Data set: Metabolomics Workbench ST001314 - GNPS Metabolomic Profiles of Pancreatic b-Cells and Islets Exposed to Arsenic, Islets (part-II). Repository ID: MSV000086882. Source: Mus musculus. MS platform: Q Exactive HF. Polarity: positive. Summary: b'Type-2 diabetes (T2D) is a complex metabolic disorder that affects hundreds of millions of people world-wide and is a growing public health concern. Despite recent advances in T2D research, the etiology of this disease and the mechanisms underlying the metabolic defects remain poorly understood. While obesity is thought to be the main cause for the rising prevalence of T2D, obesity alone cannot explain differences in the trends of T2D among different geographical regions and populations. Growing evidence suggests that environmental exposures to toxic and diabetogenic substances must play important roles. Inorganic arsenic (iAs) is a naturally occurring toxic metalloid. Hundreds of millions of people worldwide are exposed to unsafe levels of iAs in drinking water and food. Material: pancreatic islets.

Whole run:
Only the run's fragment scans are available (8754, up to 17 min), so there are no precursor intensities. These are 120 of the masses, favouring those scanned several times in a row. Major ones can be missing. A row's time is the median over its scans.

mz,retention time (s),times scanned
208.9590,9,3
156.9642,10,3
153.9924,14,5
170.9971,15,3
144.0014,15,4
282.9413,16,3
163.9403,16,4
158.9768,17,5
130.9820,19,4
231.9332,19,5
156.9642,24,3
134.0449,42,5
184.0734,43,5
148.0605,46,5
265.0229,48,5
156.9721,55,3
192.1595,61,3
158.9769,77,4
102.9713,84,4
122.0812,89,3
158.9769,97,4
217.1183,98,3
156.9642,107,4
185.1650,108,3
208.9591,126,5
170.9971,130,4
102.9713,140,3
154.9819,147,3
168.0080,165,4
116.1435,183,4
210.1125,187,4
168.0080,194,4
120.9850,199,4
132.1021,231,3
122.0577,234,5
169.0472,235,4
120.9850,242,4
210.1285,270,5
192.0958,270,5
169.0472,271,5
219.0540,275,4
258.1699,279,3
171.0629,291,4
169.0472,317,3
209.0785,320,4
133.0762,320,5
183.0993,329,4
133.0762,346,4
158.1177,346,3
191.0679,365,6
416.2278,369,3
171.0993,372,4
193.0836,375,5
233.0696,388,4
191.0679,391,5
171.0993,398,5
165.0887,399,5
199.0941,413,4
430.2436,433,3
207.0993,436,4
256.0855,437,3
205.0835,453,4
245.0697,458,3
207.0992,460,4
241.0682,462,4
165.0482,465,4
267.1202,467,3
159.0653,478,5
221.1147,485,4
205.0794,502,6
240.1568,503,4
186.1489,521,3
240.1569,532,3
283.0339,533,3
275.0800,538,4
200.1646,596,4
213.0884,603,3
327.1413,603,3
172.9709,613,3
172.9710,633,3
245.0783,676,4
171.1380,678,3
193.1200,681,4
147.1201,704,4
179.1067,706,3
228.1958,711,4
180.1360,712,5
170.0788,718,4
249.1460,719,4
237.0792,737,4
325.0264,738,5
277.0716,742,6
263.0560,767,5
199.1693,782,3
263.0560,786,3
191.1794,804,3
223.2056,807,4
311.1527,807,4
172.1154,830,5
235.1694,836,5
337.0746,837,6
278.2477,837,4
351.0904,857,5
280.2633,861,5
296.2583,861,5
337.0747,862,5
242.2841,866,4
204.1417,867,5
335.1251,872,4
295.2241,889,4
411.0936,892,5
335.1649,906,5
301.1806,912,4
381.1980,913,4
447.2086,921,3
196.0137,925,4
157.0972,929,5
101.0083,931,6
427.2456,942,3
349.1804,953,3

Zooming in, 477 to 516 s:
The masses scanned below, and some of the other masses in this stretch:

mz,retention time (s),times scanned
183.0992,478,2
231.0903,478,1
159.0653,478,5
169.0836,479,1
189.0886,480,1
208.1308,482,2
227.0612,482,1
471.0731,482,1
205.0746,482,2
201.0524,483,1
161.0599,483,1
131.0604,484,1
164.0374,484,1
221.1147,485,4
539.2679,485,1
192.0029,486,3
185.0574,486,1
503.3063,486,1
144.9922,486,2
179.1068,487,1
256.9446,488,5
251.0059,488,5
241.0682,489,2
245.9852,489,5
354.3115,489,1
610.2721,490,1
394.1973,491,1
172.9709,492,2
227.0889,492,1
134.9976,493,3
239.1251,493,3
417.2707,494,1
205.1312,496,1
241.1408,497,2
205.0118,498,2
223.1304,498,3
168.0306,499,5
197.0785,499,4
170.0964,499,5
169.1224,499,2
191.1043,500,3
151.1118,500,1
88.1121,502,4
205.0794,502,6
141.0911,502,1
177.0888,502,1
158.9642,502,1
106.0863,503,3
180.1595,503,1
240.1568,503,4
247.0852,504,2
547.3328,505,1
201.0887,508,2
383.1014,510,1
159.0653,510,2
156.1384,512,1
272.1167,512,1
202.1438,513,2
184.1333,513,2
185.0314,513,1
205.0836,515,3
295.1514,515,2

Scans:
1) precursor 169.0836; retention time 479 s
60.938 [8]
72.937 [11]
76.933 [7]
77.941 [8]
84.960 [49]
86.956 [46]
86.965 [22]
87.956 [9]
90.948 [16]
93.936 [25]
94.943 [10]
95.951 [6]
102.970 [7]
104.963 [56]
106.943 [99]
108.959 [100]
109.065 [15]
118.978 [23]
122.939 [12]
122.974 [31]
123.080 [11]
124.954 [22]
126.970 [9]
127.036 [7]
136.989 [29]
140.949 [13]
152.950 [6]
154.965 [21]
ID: Reads as inorganic or metal-containing ion. (p = 0.80)

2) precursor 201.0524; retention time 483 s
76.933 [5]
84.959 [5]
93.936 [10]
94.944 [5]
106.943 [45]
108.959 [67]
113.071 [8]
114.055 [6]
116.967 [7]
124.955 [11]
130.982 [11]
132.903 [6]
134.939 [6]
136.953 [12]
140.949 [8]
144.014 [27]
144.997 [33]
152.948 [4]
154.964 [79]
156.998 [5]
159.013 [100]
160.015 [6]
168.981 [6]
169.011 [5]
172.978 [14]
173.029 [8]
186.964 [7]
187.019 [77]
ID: No confident match or formula.

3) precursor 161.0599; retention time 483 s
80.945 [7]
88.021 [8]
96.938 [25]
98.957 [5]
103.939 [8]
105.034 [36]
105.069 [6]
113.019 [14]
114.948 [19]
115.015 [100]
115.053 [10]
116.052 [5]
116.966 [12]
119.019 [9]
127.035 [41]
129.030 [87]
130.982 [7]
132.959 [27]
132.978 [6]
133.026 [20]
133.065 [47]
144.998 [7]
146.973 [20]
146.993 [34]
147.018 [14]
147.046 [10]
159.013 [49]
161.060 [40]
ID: Ion formula probably C10H9O2+. Some main peaks are unassigned, so the spectrum may be mixed.

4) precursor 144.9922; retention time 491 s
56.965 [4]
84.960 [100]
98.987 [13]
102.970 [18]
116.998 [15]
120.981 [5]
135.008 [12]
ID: Reads as inorganic or metal-containing ion. (p = 0.80)

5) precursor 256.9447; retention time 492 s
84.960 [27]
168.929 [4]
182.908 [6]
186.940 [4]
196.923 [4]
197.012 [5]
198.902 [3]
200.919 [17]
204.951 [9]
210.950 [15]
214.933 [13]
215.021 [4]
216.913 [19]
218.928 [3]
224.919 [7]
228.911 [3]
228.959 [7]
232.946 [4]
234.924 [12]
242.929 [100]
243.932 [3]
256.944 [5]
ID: Reads as inorganic or metal-containing ion. (p = 0.80)

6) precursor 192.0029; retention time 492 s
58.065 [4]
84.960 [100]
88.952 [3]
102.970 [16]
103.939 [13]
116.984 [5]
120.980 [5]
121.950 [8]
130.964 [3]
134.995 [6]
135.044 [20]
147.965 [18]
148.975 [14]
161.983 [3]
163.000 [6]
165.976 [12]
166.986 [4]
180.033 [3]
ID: Reads as inorganic or metal-containing ion. (p = 0.80)

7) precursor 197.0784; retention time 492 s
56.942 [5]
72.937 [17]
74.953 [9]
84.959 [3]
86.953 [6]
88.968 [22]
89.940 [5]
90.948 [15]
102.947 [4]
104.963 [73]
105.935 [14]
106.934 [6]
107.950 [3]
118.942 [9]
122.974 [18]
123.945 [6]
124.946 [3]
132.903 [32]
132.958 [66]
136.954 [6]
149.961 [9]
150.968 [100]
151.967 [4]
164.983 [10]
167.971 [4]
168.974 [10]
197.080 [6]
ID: Reads as inorganic or metal-containing ion. (p = 0.80)

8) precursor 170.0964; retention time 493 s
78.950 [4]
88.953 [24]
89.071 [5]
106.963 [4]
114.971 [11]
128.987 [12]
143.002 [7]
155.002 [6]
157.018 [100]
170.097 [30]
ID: Ion formula probably C12H12N+. Some main peaks are unassigned, so the spectrum may be mixed.

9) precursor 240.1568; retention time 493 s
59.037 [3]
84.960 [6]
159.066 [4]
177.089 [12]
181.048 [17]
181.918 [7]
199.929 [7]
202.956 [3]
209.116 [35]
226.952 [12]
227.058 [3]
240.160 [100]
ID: Precursor loses CH5N to 209.116.

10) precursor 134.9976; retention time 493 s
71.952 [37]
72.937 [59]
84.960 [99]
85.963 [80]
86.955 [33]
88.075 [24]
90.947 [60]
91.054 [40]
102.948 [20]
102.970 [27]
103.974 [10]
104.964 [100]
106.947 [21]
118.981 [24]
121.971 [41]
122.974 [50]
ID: Reads as inorganic or metal-containing ion. (p = 0.80)

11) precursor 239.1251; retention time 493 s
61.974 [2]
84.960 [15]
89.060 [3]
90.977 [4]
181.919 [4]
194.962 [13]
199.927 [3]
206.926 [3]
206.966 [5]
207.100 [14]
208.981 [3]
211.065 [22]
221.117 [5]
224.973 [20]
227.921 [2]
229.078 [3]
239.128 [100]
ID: Precursor loses CH4O to 207.100.

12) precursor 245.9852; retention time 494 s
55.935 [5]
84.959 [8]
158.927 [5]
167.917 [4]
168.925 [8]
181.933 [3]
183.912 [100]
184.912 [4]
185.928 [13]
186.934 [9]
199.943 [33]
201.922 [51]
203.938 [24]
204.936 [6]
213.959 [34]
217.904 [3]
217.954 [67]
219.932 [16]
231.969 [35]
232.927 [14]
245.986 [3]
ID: Reads as inorganic or metal-containing ion. (p = 0.80)

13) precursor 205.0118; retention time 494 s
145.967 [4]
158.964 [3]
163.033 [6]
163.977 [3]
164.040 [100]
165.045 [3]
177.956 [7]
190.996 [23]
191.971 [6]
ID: Reads as inorganic or metal-containing ion. A better scan would help confirm this. (p = 0.78)

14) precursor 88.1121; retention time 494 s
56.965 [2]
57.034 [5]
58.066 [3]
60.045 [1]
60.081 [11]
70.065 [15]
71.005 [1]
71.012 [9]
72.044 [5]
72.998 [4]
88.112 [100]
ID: C5H14N+; most likely C5H13N as [M+H]+. No structure assigned.

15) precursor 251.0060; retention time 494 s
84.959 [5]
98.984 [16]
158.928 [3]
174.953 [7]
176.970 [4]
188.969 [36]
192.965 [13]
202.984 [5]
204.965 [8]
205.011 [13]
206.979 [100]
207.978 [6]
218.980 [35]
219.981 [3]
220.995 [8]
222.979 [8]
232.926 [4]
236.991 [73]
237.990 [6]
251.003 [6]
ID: Reads as inorganic or metal-containing ion. (p = 0.80)

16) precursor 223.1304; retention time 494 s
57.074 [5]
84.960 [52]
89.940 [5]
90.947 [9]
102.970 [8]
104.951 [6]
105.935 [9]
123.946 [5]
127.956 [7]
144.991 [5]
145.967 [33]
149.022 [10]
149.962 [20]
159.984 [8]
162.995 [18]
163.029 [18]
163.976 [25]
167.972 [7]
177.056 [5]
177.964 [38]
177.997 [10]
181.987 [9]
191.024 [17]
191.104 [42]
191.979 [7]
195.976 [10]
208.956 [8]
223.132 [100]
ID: Ion formula probably C11H20NaO3+. A better scan would help confirm this. Some main peaks are unassigned, so the spectrum may be mixed.

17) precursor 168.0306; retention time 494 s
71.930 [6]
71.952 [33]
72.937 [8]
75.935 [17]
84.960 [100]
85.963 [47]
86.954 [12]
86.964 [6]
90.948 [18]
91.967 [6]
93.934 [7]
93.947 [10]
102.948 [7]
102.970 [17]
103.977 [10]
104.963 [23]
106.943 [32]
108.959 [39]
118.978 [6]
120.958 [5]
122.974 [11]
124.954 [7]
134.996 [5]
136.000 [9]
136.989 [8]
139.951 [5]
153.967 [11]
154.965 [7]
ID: Reads as inorganic or metal-containing ion. (p = 0.80)

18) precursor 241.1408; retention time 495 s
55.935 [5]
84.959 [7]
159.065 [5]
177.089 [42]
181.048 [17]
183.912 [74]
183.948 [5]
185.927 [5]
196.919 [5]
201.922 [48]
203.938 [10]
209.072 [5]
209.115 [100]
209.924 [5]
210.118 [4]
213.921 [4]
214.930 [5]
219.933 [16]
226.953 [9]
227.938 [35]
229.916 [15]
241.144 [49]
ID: Reads as inorganic or metal-containing ion. (p = 0.80)

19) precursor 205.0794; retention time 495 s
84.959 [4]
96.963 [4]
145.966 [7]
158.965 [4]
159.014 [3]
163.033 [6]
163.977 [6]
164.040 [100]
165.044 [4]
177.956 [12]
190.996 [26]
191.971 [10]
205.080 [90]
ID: Ion formula probably C11H13N2S+. The call may need more than this one scan. (p = 0.84).
Candidates for C11H12N2S [M+H]+, with the chance of each: 1-methyl-2-prop-2-enylsulfanylbenzimidazole, C=CCSc1nc2ccccc2n1C (15%) | something else (85%)
Peak assignments: 163.033 = C8H7N2S+ loss of C3H6 | 164.040 = C8H8N2S+• | 205.080 = C11H13N2S+ (precursor)

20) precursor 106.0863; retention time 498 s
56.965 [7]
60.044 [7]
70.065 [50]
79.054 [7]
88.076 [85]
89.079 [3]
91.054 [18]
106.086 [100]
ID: Likely Diethanolamine, OCCNCCO (C4H11NO2, [M+H]+). (p = 0.90). Class: Organonitrogen compounds.
Candidates for C4H11NO2 [M+H]+, with the chance of each: Diethanolamine, OCCNCCO (90%) | something else (10%)
Peak assignments: 60.044 = C2H6NO+ loss of C2H6O | 70.065 = C4H8N+ loss of 2 H2O | 88.076 = C4H10NO+ loss of H2O | 106.086 = C4H12NO2+ (precursor)

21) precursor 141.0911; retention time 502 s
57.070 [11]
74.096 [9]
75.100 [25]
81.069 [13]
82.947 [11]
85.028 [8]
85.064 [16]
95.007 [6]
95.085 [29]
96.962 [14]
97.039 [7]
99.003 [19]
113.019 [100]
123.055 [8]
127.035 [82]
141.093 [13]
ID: Ion formula probably C8H13O2+. Some main peaks are unassigned, so the spectrum may be mixed.

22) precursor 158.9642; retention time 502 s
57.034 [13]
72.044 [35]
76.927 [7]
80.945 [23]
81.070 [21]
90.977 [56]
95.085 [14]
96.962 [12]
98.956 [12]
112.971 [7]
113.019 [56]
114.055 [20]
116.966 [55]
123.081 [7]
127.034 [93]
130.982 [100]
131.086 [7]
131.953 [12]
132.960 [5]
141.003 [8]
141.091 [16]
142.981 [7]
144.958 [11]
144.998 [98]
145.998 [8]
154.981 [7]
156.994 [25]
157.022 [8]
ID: Precursor loses HCN to 131.953.

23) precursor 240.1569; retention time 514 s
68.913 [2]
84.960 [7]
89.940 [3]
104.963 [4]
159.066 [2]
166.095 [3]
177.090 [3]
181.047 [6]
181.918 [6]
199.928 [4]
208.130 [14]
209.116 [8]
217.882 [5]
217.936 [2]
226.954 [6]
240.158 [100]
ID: Precursor loses CH4O to 208.130.

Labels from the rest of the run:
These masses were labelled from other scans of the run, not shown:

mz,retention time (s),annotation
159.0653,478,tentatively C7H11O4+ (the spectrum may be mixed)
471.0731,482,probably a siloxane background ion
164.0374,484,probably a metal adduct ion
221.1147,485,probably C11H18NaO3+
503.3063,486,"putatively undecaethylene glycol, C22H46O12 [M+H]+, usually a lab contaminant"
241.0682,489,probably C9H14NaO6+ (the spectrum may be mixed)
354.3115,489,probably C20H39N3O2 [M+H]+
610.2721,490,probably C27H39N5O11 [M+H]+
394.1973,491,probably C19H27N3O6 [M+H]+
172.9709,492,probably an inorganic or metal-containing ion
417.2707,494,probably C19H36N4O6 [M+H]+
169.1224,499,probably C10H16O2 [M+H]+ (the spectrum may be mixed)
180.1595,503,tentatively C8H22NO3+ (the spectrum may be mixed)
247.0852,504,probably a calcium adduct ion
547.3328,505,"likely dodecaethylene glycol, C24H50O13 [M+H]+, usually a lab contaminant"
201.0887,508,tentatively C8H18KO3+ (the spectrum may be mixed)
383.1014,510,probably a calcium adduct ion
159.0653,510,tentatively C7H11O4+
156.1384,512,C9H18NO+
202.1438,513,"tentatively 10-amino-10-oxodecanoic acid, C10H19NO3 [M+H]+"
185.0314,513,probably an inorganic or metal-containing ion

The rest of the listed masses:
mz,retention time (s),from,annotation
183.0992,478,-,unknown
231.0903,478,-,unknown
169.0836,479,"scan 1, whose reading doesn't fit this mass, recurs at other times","unknown (perhaps background, or a peak's tail)"
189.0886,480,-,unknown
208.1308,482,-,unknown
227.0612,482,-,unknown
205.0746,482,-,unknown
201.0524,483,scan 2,unknown
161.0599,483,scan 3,tentatively C10H9O2+ (the spectrum may be mixed)
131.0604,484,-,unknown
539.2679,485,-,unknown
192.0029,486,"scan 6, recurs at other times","probably an inorganic or metal-containing ion (perhaps background, or a peak's tail)"
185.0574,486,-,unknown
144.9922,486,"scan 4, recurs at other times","probably an inorganic or metal-containing ion (perhaps background, or a peak's tail)"
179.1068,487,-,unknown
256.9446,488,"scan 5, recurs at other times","probably an inorganic or metal-containing ion (perhaps background, or a peak's tail)"
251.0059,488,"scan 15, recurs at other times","probably an inorganic or metal-containing ion (perhaps background, or a peak's tail)"
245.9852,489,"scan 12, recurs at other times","probably an inorganic or metal-containing ion (perhaps background, or a peak's tail)"
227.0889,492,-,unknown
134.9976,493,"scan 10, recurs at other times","probably an inorganic or metal-containing ion (perhaps background, or a peak's tail)"
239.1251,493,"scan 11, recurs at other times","unknown (perhaps background, or a peak's tail)"
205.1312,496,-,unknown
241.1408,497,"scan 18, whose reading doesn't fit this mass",unknown
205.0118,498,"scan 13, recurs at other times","probably an inorganic or metal-containing ion (perhaps background, or a peak's tail)"
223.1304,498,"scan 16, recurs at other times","tentatively C11H20NaO3+ (the spectrum may be mixed) (perhaps background, or a peak's tail)"
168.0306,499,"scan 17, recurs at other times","probably an inorganic or metal-containing ion (perhaps background, or a peak's tail)"
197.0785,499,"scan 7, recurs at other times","probably an inorganic or metal-containing ion (perhaps background, or a peak's tail)"
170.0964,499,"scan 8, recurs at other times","tentatively C12H12N+ (the spectrum may be mixed) (perhaps background, or a peak's tail)"
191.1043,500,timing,probably [M+Na]+ of the molecule that gives 169.1224 (C10H16O2)
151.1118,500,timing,probably [M+H-H2O]+ of the molecule that gives 169.1224 (C10H16O2)
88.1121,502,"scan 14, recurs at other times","probably C5H13N [M+H]+ (perhaps background, or a peak's tail)"
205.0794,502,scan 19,tentatively C11H13N2S+
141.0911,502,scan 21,tentatively C8H13O2+ (the spectrum may be mixed)
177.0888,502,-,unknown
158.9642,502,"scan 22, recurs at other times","unknown (perhaps background, or a peak's tail)"
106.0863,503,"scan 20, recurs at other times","likely Diethanolamine, C4H11NO2 [M+H]+, usually a lab contaminant (perhaps background, or a peak's tail)"
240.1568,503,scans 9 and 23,unknown
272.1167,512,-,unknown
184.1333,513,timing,probably [M+H-H2O]+ of the molecule that gives 202.1438 (tentatively 10-amino-10-oxodecanoic acid)
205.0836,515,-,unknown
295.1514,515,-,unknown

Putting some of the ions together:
- At 499 s, 3 masses probably come from one molecule, C10H16O2: 169.1224 [M+H]+, 191.1043 [M+Na]+ and 151.1118 [M+H-H2O]+.
- At 513 s, 2 masses probably come from one molecule, tentatively 10-amino-10-oxodecanoic acid (C10H19NO3): 202.1438 [M+H]+ and 184.1333 [M+H-H2O]+.